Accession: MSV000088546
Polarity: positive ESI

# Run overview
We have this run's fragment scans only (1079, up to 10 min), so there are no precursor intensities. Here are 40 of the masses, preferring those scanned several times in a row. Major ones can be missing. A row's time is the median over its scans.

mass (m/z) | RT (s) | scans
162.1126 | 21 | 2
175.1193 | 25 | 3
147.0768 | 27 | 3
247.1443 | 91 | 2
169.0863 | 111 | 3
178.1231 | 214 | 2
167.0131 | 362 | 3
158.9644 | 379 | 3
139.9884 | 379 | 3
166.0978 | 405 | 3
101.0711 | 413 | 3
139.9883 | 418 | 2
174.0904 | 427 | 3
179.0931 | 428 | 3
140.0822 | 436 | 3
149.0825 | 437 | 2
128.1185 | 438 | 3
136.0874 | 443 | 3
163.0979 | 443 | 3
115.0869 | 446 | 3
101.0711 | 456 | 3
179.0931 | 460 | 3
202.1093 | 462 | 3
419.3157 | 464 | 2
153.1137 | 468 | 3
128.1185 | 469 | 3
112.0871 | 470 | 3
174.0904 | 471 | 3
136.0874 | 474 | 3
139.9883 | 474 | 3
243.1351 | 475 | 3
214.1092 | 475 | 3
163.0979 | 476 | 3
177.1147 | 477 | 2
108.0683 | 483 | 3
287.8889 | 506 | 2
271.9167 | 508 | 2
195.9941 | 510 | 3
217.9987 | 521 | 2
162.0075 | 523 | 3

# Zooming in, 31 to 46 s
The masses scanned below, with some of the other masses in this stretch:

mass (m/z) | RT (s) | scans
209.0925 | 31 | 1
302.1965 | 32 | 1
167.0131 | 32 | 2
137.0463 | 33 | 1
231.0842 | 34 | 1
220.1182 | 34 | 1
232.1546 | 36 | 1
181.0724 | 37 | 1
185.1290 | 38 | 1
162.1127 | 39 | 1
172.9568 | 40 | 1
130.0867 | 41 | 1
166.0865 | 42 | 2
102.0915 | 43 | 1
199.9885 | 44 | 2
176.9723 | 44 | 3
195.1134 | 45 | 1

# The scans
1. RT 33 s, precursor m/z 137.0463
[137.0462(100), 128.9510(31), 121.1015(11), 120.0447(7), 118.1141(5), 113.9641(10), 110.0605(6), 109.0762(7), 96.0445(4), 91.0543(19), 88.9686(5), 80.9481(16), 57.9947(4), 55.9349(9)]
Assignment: Ion formula C5H5N4O+; adduct and structure open. A better scan would help confirm this.

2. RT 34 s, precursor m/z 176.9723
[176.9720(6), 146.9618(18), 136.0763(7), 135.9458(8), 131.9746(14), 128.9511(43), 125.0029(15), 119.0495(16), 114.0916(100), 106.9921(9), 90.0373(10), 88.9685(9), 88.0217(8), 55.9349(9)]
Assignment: Likely inorganic or metal-containing ion.

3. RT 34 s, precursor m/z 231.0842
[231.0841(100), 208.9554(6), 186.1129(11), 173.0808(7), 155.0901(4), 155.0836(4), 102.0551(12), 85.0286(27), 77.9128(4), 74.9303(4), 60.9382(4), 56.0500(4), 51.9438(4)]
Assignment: C8H16NaO6+; most likely C8H16O6 as [M+Na]+. No structure assigned.

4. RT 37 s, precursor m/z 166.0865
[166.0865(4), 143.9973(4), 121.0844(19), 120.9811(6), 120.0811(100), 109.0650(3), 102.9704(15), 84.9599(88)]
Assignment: Mass differences fit CH2O2 to 120.0811. Likely Phenylalanine, NC(Cc1ccccc1)C(=O)O (C9H11NO2, [M+H]+). Some main peaks are unassigned, so the spectrum may be mixed.

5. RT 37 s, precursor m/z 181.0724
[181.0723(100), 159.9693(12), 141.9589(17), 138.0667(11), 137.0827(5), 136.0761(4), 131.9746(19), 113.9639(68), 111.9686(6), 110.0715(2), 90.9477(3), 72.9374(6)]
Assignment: Mass differences fit HNCO to 138.0667. Ion formula C7H9N4O2+; adduct and structure open. Some main peaks are unassigned, so the spectrum may be mixed.

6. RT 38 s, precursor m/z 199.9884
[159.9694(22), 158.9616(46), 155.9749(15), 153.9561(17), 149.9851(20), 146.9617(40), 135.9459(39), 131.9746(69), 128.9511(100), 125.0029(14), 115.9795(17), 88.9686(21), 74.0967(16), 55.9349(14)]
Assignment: Likely inorganic or metal-containing ion.

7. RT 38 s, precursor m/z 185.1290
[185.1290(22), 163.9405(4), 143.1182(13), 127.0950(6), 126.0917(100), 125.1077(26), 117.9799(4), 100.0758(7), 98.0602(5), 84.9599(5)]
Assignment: Mass differences fit C2H2O to 143.1182, C2H4O2 to 125.1077. Peaks explained: 126.0917 C7H12NO+, 125.1077 C7H13N2+. C9H17N2O2+; most likely C9H16N2O2 as [M+H]+. No structure assigned.
Chance of each structure for C9H16N2O2 [M+H]+:
N-[3-(2-oxopyrrolidin-1-yl)propyl]acetamide, CC(=O)NCCCN1CCCC1=O: 0.44
other: 0.56

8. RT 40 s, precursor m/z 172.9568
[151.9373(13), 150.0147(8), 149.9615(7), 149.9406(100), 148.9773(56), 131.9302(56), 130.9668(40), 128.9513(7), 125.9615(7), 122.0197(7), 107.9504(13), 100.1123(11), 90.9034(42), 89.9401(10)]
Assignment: Likely inorganic or metal-containing ion.

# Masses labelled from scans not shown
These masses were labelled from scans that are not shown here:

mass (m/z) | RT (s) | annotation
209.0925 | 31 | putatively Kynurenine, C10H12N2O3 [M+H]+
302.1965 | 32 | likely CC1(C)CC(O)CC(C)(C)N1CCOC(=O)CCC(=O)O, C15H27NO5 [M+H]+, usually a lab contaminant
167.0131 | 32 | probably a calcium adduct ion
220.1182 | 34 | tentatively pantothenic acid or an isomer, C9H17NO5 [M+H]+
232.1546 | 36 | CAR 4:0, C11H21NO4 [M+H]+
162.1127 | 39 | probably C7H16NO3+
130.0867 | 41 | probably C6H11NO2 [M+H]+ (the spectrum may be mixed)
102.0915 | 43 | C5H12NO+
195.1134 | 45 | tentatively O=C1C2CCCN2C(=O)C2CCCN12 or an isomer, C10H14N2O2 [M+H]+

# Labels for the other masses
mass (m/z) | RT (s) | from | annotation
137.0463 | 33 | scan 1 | probably C5H5N4O+
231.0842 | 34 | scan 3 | probably C8H16O6 [M+Na]+
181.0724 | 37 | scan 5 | probably C7H9N4O2+ (the spectrum may be mixed)
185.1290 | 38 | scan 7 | probably C9H16N2O2 [M+H]+
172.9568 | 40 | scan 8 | probably an inorganic or metal-containing ion
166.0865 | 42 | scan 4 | likely Phenylalanine, C9H11NO2 [M+H]+ (the spectrum may be mixed)
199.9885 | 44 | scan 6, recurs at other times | probably an inorganic or metal-containing ion (perhaps background, or a peak's tail)
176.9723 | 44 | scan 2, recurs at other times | probably an inorganic or metal-containing ion (perhaps background, or a peak's tail)